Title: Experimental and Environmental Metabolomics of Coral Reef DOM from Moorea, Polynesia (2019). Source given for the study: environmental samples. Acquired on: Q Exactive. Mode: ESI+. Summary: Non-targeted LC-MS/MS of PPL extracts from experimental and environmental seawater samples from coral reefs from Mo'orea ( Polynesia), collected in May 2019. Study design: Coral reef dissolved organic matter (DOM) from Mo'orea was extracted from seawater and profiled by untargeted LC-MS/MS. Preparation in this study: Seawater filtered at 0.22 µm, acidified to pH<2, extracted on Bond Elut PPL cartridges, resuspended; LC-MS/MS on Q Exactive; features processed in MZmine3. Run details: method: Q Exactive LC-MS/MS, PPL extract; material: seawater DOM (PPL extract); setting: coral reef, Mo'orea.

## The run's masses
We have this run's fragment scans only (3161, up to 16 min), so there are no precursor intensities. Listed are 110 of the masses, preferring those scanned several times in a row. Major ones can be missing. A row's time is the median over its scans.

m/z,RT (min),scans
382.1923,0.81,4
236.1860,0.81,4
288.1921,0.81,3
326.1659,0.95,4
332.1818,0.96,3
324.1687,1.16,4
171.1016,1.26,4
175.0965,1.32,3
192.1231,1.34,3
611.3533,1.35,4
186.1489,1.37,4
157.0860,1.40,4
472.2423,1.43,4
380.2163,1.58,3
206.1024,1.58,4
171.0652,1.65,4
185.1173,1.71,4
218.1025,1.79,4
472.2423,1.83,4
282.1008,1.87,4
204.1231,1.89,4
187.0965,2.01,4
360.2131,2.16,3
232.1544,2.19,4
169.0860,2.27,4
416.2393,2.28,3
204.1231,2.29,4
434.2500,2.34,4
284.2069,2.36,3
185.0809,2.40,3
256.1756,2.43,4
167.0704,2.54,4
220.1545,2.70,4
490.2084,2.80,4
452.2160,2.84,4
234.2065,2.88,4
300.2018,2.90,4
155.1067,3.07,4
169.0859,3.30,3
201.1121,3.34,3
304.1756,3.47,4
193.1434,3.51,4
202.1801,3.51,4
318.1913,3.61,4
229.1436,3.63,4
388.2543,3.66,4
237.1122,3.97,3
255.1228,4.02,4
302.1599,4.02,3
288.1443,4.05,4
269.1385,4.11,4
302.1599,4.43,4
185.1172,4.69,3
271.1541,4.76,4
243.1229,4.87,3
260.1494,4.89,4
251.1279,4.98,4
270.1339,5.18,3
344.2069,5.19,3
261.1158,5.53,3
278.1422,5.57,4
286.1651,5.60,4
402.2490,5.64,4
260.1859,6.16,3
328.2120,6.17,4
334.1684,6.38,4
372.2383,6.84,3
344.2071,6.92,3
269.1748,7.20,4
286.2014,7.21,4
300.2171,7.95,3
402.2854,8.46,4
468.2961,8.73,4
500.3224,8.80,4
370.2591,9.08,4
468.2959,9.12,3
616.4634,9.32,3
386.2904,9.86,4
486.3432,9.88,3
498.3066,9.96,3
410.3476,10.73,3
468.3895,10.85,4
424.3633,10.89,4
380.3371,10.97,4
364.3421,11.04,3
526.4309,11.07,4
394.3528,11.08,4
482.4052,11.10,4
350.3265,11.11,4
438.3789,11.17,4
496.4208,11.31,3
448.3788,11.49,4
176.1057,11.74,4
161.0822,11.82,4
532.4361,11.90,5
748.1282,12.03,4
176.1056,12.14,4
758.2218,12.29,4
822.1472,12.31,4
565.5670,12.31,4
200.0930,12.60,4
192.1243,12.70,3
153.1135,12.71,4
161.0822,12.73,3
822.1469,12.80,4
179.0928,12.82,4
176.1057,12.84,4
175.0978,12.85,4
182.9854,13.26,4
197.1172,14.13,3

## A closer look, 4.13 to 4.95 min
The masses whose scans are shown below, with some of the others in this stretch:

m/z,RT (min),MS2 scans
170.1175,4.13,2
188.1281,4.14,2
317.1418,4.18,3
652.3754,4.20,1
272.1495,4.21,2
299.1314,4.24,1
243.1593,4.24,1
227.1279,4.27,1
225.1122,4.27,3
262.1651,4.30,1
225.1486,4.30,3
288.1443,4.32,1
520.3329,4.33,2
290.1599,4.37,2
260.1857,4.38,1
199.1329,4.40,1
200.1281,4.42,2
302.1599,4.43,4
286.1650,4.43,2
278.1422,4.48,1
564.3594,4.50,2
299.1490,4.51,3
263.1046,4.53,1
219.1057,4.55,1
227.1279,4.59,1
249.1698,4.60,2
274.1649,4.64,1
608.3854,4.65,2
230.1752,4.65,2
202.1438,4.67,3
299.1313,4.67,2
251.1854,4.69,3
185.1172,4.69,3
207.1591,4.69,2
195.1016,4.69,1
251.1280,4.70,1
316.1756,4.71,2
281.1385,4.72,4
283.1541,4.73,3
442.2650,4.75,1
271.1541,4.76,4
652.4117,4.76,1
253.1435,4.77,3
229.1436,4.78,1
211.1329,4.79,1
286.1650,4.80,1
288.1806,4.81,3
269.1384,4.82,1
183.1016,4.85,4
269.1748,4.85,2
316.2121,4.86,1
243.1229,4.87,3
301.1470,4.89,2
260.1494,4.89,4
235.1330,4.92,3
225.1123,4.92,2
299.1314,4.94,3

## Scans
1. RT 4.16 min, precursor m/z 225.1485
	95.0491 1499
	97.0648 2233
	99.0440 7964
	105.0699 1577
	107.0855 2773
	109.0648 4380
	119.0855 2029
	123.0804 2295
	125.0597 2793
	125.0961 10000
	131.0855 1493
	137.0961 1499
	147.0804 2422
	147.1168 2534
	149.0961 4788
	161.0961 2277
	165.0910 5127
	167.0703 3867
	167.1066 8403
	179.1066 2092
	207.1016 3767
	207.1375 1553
The ion is C13H21O3+. Estimated probability 1.00.
Peak assignments:
95.0491 C6H7O+
97.0648 C6H9O+
99.0440 C5H7O2+
105.0699 C8H9+
107.0855 C8H11+
109.0648 C7H9O+
119.0855 C9H11+
125.0597 C7H9O2+
125.0961 C8H13O+
131.0855 C10H11+
137.0961 C9H13O+
147.0804 C10H11O+
147.1168 C11H15+
161.0961 C11H13O+
165.0910 C10H13O2+
167.0703 C9H11O3+
167.1066 C10H15O2+
179.1066 C11H15O2+
207.1375 C13H19O2+

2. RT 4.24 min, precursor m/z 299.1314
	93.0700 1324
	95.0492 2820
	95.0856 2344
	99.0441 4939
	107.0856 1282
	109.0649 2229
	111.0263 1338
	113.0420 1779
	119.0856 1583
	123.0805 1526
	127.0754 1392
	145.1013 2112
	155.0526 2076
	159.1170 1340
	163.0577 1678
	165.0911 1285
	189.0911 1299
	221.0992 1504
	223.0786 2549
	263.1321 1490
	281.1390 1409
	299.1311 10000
Ion formula probably C15H23O4S+. Estimated probability 0.64.
Peak assignments:
93.0700 C7H9+
95.0492 C6H7O+
95.0856 C7H11+
99.0441 C5H7O2+
107.0856 C8H11+
109.0649 C7H9O+
111.0263 C6H7S+
113.0420 C6H9S+
119.0856 C9H11+
127.0754 C7H11O2+
155.0526 C8H11OS+
159.1170 C12H15+
163.0577 C10H11S+
165.0911 C10H13O2+
189.0911 C12H13O2+
221.0992 C13H17OS+
223.0786 C12H15O2S+
299.1311 C15H23O4S+ precursor

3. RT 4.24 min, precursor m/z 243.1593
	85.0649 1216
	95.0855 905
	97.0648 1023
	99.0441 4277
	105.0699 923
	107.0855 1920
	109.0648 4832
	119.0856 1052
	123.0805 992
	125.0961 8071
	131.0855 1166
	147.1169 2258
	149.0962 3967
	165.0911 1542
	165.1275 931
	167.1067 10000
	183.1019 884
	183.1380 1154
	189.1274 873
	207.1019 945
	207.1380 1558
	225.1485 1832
Ion C13H23O4+, likely [M+H]+ of C13H22O4; structure open. Estimated probability 0.87.
Peak assignments:
85.0649 C5H9O+
95.0855 C7H11+
97.0648 C6H9O+
99.0441 C5H7O2+
105.0699 C8H9+
107.0855 C8H11+
109.0648 C7H9O+
119.0856 C9H11+
125.0961 C8H13O+
131.0855 C10H11+
147.1169 C11H15+
165.0911 C10H13O2+
165.1275 C11H17O+
167.1067 C10H15O2+
183.1019 C10H15O3+
183.1380 C11H19O2+
189.1274 C13H17O+
207.1380 C13H19O2+
225.1485 C13H21O3+

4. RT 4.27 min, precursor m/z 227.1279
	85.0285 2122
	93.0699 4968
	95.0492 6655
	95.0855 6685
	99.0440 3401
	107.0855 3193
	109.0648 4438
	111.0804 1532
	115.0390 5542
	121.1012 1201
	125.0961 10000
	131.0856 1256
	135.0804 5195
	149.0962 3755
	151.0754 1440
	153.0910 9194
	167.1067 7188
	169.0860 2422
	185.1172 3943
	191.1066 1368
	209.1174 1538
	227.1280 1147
The ion is C12H19O4+. Estimated probability 1.00.
Peak assignments:
85.0285 C4H5O2+
93.0699 C7H9+
95.0492 C6H7O+
95.0855 C7H11+
99.0440 C5H7O2+
107.0855 C8H11+
109.0648 C7H9O+
111.0804 C7H11O+
115.0390 C5H7O3+
125.0961 C8H13O+
131.0856 C10H11+
151.0754 C9H11O2+
153.0910 C9H13O2+
167.1067 C10H15O2+
169.0860 C9H13O3+
185.1172 C10H17O3+
191.1066 C12H15O2+
209.1174 C12H17O3+
227.1280 C12H19O4+ precursor

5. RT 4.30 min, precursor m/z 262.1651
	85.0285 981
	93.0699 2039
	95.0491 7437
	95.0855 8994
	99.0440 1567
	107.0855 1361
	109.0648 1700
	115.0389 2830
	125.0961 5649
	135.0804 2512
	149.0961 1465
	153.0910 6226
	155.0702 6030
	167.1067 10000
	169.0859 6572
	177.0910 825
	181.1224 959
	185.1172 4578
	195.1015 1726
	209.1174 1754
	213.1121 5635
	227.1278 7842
The ion is C12H24NO5+. Estimated probability 1.00.
Peak assignments:
85.0285 C4H5O2+
93.0699 C7H9+
95.0491 C6H7O+
95.0855 C7H11+
99.0440 C5H7O2+
107.0855 C8H11+
109.0648 C7H9O+
115.0389 C5H7O3+
125.0961 C8H13O+
153.0910 C9H13O2+
167.1067 C10H15O2+
169.0859 C9H13O3+
177.0910 C11H13O2+
181.1224 C11H17O2+
185.1172 C10H17O3+
195.1015 C11H15O3+
209.1174 C12H17O3+
213.1121 C11H17O4+
227.1278 C12H19O4+

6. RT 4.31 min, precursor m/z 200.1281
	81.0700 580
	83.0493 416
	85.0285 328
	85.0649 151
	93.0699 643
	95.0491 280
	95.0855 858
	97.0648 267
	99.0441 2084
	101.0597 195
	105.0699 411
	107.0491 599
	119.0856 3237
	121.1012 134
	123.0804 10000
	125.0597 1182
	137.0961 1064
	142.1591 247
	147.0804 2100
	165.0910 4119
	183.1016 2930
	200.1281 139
The ion is C10H18NO3+. Estimated probability 1.00.
Peak assignments:
81.0700 C6H9+
83.0493 C5H7O+
93.0699 C7H9+
95.0855 C7H11+
99.0441 C5H7O2+
105.0699 C8H9+
107.0491 C7H7O+
119.0856 C9H11+
125.0597 C7H9O2+
137.0961 C9H13O+
147.0804 C10H11O+
165.0910 C10H13O2+
183.1016 C10H15O3+
200.1281 C10H18NO3+ precursor

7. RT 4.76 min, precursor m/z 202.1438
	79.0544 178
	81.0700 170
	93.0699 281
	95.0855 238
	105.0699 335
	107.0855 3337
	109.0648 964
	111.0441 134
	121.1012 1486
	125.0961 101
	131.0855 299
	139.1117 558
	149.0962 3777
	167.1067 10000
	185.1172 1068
Ion C10H20NO3+, likely [M+NH4]+ of C10H16O3; structure open. Estimated probability 0.99. Class: Lactones.
Candidates for C10H16O3 [M+NH4]+, with the chance of each:
CC(=O)CCCCC1CCC(=O)O1 (in silico) 0.17
CC(=O)CCC1CC(=O)OC1(C)C 0.03
6,6-dimethyl-5-(2-oxopropyl)oxan-2-one, CC(=O)CC1CCC(=O)OC1(C)C 0.03
other 0.77
Peak assignments:
107.0855 C8H11+
109.0648 C7H9O+
139.1117 C9H15O+
167.1067 C10H15O2+
185.1172 C10H17O3+

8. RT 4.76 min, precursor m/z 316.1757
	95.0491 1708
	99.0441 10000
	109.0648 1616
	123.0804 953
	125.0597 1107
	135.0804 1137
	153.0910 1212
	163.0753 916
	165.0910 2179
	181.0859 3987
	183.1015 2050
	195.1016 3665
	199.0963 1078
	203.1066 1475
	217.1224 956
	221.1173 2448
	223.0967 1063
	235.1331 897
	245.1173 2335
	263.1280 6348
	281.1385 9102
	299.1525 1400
Ion C15H26NO6+, likely [M+NH4]+ of C15H22O6; structure open. Estimated probability 0.98.
Peak assignments:
95.0491 C6H7O+
99.0441 C5H7O2+
109.0648 C7H9O+
125.0597 C7H9O2+
153.0910 C9H13O2+
163.0753 C10H11O2+
165.0910 C10H13O2+
181.0859 C10H13O3+
183.1015 C10H15O3+
195.1016 C11H15O3+
199.0963 C10H15O4+
203.1066 C13H15O2+
217.1224 C14H17O2+
221.1173 C13H17O3+
223.0967 C12H15O4+
235.1331 C14H19O3+
245.1173 C15H17O3+
263.1280 C15H19O4+
281.1385 C15H21O5+

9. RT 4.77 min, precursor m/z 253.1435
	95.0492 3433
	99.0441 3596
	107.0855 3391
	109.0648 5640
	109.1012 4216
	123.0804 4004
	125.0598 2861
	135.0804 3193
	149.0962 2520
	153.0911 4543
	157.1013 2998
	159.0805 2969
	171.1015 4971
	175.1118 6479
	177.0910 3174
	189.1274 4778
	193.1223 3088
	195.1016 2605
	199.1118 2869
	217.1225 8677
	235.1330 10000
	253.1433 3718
The ion is C14H21O4+. Estimated probability 1.00.
Peak assignments:
95.0492 C6H7O+
99.0441 C5H7O2+
107.0855 C8H11+
109.0648 C7H9O+
109.1012 C8H13+
125.0598 C7H9O2+
153.0911 C9H13O2+
157.1013 C12H13+
159.0805 C11H11O+
171.1015 C9H15O3+
175.1118 C12H15O+
177.0910 C11H13O2+
189.1274 C13H17O+
193.1223 C12H17O2+
195.1016 C11H15O3+
199.1118 C14H15O+
217.1225 C14H17O2+
235.1330 C14H19O3+
253.1433 C14H21O4+ precursor

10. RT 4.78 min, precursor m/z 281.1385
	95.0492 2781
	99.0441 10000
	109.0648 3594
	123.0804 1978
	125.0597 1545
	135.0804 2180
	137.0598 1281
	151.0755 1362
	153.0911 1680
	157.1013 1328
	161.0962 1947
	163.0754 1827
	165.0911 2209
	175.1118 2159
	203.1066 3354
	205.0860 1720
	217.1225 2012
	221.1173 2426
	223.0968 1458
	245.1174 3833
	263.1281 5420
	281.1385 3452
The ion is C15H21O5+. Estimated probability 1.00.
Peak assignments:
95.0492 C6H7O+
99.0441 C5H7O2+
109.0648 C7H9O+
125.0597 C7H9O2+
137.0598 C8H9O2+
151.0755 C9H11O2+
153.0911 C9H13O2+
157.1013 C12H13+
161.0962 C11H13O+
163.0754 C10H11O2+
165.0911 C10H13O2+
175.1118 C12H15O+
203.1066 C13H15O2+
205.0860 C12H13O3+
217.1225 C14H17O2+
221.1173 C13H17O3+
223.0968 C12H15O4+
245.1174 C15H17O3+
263.1281 C15H19O4+
281.1385 C15H21O5+ precursor

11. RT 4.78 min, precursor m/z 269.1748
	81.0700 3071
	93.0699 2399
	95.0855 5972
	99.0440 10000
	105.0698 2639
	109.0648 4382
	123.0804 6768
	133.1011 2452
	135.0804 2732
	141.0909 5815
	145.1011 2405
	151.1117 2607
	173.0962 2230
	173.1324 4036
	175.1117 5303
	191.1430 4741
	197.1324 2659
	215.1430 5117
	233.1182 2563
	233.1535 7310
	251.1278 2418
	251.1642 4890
The ion is C15H25O4+. Estimated probability 1.00.
Peak assignments:
81.0700 C6H9+
93.0699 C7H9+
95.0855 C7H11+
99.0440 C5H7O2+
105.0698 C8H9+
109.0648 C7H9O+
141.0909 C8H13O2+
151.1117 C10H15O+
173.0962 C12H13O+
173.1324 C13H17+
175.1117 C12H15O+
191.1430 C13H19O+
197.1324 C15H17+
215.1430 C15H19O+
233.1535 C15H21O2+
251.1642 C15H23O3+

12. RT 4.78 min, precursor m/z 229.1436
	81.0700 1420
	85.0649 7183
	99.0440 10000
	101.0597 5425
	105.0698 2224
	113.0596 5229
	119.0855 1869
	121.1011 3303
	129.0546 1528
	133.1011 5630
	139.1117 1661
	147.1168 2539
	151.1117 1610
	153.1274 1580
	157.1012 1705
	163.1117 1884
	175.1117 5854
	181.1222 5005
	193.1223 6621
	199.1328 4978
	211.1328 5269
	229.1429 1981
Ion C12H21O4+, likely [M+H]+ of C12H20O4; structure open. Estimated probability 0.94.
Peak assignments:
81.0700 C6H9+
85.0649 C5H9O+
99.0440 C5H7O2+
101.0597 C5H9O2+
105.0698 C8H9+
113.0596 C6H9O2+
119.0855 C9H11+
129.0546 C6H9O3+
139.1117 C9H15O+
147.1168 C11H15+
151.1117 C10H15O+
153.1274 C10H17O+
157.1012 C12H13+
163.1117 C11H15O+
175.1117 C12H15O+
181.1222 C11H17O2+
193.1223 C12H17O2+
199.1328 C11H19O3+
211.1328 C12H19O3+
229.1429 C12H21O4+ precursor

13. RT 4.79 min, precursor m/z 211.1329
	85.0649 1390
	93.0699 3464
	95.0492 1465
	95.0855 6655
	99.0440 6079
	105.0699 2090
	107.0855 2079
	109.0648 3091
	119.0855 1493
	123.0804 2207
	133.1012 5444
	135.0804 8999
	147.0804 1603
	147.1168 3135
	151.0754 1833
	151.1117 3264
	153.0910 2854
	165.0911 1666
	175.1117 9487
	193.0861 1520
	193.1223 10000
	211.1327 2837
The ion is C12H19O3+. Estimated probability 1.00.
Peak assignments:
85.0649 C5H9O+
93.0699 C7H9+
95.0492 C6H7O+
95.0855 C7H11+
99.0440 C5H7O2+
105.0699 C8H9+
107.0855 C8H11+
109.0648 C7H9O+
119.0855 C9H11+
147.0804 C10H11O+
147.1168 C11H15+
151.0754 C9H11O2+
151.1117 C10H15O+
153.0910 C9H13O2+
165.0911 C10H13O2+
175.1117 C12H15O+
193.1223 C12H17O2+
211.1327 C12H19O3+ precursor

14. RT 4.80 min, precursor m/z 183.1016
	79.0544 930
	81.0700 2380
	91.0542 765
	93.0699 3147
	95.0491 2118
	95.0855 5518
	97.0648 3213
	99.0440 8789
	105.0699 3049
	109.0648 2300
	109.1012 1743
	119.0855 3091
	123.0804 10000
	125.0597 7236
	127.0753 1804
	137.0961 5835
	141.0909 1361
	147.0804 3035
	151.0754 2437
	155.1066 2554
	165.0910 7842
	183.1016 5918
The ion is C10H15O3+. Estimated probability 1.00.
Peak assignments:
79.0544 C6H7+
81.0700 C6H9+
91.0542 C7H7+
93.0699 C7H9+
95.0491 C6H7O+
95.0855 C7H11+
97.0648 C6H9O+
99.0440 C5H7O2+
105.0699 C8H9+
109.0648 C7H9O+
109.1012 C8H13+
119.0855 C9H11+
125.0597 C7H9O2+
127.0753 C7H11O2+
137.0961 C9H13O+
141.0909 C8H13O2+
147.0804 C10H11O+
151.0754 C9H11O2+
155.1066 C9H15O2+
165.0910 C10H13O2+
183.1016 C10H15O3+ precursor

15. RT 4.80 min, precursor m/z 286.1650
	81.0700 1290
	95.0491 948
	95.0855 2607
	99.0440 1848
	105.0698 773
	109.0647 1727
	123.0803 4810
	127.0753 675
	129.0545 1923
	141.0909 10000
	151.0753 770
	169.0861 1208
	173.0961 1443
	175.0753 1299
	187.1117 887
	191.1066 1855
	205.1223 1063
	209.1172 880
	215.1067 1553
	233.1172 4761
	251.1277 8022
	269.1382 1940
The ion is C14H24NO5+. Estimated probability 1.00.
Peak assignments:
81.0700 C6H9+
95.0491 C6H7O+
95.0855 C7H11+
99.0440 C5H7O2+
105.0698 C8H9+
109.0647 C7H9O+
127.0753 C7H11O2+
129.0545 C6H9O3+
141.0909 C8H13O2+
151.0753 C9H11O2+
169.0861 C9H13O3+
173.0961 C12H13O+
175.0753 C11H11O2+
187.1117 C13H15O+
191.1066 C12H15O2+
205.1223 C13H17O2+
209.1172 C12H17O3+
215.1067 C14H15O2+
233.1172 C14H17O3+
251.1277 C14H19O4+
269.1382 C14H21O5+

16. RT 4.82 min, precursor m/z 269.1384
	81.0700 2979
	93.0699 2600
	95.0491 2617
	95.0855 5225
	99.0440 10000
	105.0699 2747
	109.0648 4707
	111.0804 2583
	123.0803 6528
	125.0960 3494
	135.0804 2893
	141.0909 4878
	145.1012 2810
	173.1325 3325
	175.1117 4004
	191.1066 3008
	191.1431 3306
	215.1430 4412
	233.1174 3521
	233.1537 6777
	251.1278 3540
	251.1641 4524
The ion is C14H21O5+. Estimated probability 1.00.
Peak assignments:
81.0700 C6H9+
93.0699 C7H9+
95.0491 C6H7O+
95.0855 C7H11+
99.0440 C5H7O2+
105.0699 C8H9+
109.0648 C7H9O+
111.0804 C7H11O+
125.0960 C8H13O+
141.0909 C8H13O2+
173.1325 C13H17+
175.1117 C12H15O+
191.1066 C12H15O2+
191.1431 C13H19O+
233.1174 C14H17O3+
251.1278 C14H19O4+

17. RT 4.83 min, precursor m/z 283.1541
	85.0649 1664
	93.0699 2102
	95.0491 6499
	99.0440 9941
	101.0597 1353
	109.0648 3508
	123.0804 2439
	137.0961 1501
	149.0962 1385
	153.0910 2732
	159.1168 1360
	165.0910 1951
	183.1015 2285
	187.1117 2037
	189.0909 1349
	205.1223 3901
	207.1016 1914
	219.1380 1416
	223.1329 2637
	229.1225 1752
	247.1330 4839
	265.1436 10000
The ion is C15H23O5+. Estimated probability 1.00.
Peak assignments:
85.0649 C5H9O+
93.0699 C7H9+
95.0491 C6H7O+
99.0440 C5H7O2+
101.0597 C5H9O2+
109.0648 C7H9O+
137.0961 C9H13O+
153.0910 C9H13O2+
159.1168 C12H15+
165.0910 C10H13O2+
183.1015 C10H15O3+
187.1117 C13H15O+
189.0909 C12H13O2+
205.1223 C13H17O2+
207.1016 C12H15O3+
219.1380 C14H19O2+
223.1329 C13H19O3+
229.1225 C15H17O2+
247.1330 C15H19O3+
265.1436 C15H21O4+

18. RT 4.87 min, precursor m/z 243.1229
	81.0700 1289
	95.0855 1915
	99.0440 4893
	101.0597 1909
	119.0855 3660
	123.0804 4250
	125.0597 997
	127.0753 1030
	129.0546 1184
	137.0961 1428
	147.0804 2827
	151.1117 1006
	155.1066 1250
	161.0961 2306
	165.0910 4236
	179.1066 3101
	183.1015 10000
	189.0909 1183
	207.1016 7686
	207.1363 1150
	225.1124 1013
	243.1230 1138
The ion is C12H19O5+. Estimated probability 1.00.
Peak assignments:
81.0700 C6H9+
95.0855 C7H11+
99.0440 C5H7O2+
101.0597 C5H9O2+
119.0855 C9H11+
125.0597 C7H9O2+
127.0753 C7H11O2+
129.0546 C6H9O3+
137.0961 C9H13O+
147.0804 C10H11O+
151.1117 C10H15O+
155.1066 C9H15O2+
161.0961 C11H13O+
165.0910 C10H13O2+
179.1066 C11H15O2+
183.1015 C10H15O3+
189.0909 C12H13O2+
207.1016 C12H15O3+
225.1124 C12H17O4+
243.1230 C12H19O5+ precursor

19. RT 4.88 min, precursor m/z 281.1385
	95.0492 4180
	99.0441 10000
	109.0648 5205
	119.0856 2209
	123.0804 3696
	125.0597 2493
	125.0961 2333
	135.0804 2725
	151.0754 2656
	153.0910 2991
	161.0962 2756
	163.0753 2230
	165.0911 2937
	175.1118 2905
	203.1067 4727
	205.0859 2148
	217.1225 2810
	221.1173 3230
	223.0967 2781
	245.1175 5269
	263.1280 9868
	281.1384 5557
The ion is C15H21O5+. Estimated probability 1.00.
Peak assignments:
95.0492 C6H7O+
99.0441 C5H7O2+
109.0648 C7H9O+
119.0856 C9H11+
125.0597 C7H9O2+
125.0961 C8H13O+
151.0754 C9H11O2+
153.0910 C9H13O2+
161.0962 C11H13O+
163.0753 C10H11O2+
165.0911 C10H13O2+
175.1118 C12H15O+
203.1067 C13H15O2+
205.0859 C12H13O3+
217.1225 C14H17O2+
221.1173 C13H17O3+
223.0967 C12H15O4+
245.1175 C15H17O3+
263.1280 C15H19O4+
281.1384 C15H21O5+ precursor

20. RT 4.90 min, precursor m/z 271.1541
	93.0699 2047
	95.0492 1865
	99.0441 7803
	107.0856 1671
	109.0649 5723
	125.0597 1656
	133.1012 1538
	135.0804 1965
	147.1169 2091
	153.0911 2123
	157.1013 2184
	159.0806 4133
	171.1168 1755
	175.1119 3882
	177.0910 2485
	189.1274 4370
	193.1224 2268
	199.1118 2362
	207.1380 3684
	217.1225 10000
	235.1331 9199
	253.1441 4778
The ion is C14H23O5+. Estimated probability 1.00.
Peak assignments:
93.0699 C7H9+
95.0492 C6H7O+
99.0441 C5H7O2+
107.0856 C8H11+
109.0649 C7H9O+
125.0597 C7H9O2+
147.1169 C11H15+
153.0911 C9H13O2+
157.1013 C12H13+
159.0806 C11H11O+
171.1168 C13H15+
175.1119 C12H15O+
177.0910 C11H13O2+
189.1274 C13H17O+
193.1224 C12H17O2+
199.1118 C14H15O+
207.1380 C13H19O2+
217.1225 C14H17O2+
235.1331 C14H19O3+
253.1441 C14H21O4+

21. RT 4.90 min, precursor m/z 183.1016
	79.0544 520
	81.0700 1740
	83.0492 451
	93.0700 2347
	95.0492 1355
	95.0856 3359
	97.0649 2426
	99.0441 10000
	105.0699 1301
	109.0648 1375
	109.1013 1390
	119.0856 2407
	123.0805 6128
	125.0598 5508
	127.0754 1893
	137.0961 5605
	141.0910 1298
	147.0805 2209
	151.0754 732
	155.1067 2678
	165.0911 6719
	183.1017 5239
The ion is C10H15O3+. Estimated probability 1.00.
Peak assignments:
79.0544 C6H7+
81.0700 C6H9+
83.0492 C5H7O+
93.0700 C7H9+
95.0492 C6H7O+
95.0856 C7H11+
97.0649 C6H9O+
99.0441 C5H7O2+
105.0699 C8H9+
109.0648 C7H9O+
109.1013 C8H13+
119.0856 C9H11+
125.0598 C7H9O2+
127.0754 C7H11O2+
137.0961 C9H13O+
141.0910 C8H13O2+
147.0805 C10H11O+
151.0754 C9H11O2+
155.1067 C9H15O2+
165.0911 C10H13O2+
183.1017 C10H15O3+ precursor

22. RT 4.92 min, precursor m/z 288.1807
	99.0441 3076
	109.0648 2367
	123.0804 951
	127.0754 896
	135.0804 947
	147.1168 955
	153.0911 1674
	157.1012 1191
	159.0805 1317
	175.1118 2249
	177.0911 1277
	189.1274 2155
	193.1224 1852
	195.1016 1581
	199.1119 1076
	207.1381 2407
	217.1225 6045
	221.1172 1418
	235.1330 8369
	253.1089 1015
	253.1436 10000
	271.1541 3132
Ion C14H26NO5+, likely [M+NH4]+ of C14H22O5; structure open. Estimated probability 0.97.
Peak assignments:
99.0441 C5H7O2+
109.0648 C7H9O+
127.0754 C7H11O2+
147.1168 C11H15+
153.0911 C9H13O2+
157.1012 C12H13+
159.0805 C11H11O+
175.1118 C12H15O+
177.0911 C11H13O2+
189.1274 C13H17O+
193.1224 C12H17O2+
195.1016 C11H15O3+
199.1119 C14H15O+
207.1381 C13H19O2+
217.1225 C14H17O2+
221.1172 C13H17O3+
235.1330 C14H19O3+
253.1436 C14H21O4+
271.1541 C14H23O5+

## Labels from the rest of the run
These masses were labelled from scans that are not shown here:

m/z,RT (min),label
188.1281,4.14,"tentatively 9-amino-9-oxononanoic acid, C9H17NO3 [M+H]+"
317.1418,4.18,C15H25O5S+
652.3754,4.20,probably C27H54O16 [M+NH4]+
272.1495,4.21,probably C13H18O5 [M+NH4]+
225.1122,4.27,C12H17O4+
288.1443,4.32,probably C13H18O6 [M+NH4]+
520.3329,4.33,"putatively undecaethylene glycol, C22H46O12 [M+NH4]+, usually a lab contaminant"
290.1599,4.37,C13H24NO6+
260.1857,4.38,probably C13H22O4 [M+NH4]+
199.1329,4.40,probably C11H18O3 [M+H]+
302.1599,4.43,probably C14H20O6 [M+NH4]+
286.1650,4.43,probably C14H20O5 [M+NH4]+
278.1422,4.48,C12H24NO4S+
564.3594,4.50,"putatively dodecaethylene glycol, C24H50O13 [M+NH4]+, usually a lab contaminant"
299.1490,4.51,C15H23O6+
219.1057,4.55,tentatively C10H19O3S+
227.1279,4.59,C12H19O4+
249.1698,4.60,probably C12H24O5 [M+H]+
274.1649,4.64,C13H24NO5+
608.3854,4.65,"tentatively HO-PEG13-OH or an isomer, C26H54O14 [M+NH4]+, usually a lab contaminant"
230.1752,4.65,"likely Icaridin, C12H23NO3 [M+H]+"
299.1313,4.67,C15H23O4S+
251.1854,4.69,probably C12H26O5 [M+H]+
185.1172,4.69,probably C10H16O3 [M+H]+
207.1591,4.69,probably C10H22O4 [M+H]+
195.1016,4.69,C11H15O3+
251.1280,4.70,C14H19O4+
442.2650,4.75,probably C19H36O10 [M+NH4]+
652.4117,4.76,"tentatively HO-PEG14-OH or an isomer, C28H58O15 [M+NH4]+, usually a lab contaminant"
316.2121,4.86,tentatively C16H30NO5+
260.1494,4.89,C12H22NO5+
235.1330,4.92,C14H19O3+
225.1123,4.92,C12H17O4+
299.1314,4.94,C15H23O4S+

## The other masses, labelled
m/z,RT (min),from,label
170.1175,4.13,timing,probably [M+H-H2O]+ of the molecule that gives 188.1281 (tentatively 9-amino-9-oxononanoic acid)
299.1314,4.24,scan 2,tentatively C15H23O4S+
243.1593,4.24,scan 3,probably C13H22O4 [M+H]+
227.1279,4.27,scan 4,C12H19O4+
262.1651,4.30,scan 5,C12H24NO5+
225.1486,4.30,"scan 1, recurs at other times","C13H21O3+ (perhaps background, or a peak's tail)"
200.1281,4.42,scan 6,C10H18NO3+
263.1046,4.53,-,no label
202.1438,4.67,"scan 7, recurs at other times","probably C10H16O3 [M+NH4]+ (perhaps background, or a peak's tail)"
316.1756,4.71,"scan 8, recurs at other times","probably C15H22O6 [M+NH4]+ (perhaps background, or a peak's tail)"
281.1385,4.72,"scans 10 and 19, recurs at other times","C15H21O5+ (perhaps background, or a peak's tail)"
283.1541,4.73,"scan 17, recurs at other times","C15H23O5+ (perhaps background, or a peak's tail)"
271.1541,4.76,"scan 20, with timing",probably [M+H]+ of the molecule that gives 288.1806 (C14H22O5)
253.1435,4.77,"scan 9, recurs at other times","C14H21O4+ (perhaps background, or a peak's tail)"
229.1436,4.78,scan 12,probably C12H20O4 [M+H]+
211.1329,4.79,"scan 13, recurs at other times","C12H19O3+ (perhaps background, or a peak's tail)"
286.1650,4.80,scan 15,C14H24NO5+
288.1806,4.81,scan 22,probably C14H22O5 [M+NH4]+
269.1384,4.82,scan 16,C14H21O5+
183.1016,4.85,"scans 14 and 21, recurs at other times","C10H15O3+ (perhaps background, or a peak's tail)"
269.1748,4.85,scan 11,C15H25O4+
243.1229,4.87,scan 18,C12H19O5+
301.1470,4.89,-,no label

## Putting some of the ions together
- At 4.14 min, 2 masses probably come from one molecule, tentatively 9-amino-9-oxononanoic acid (C9H17NO3): 188.1281 [M+H]+ and 170.1175 [M+H-H2O]+.
- At 4.81 min, 2 masses probably come from one molecule, C14H22O5: 288.1806 [M+NH4]+ and 271.1541 [M+H]+.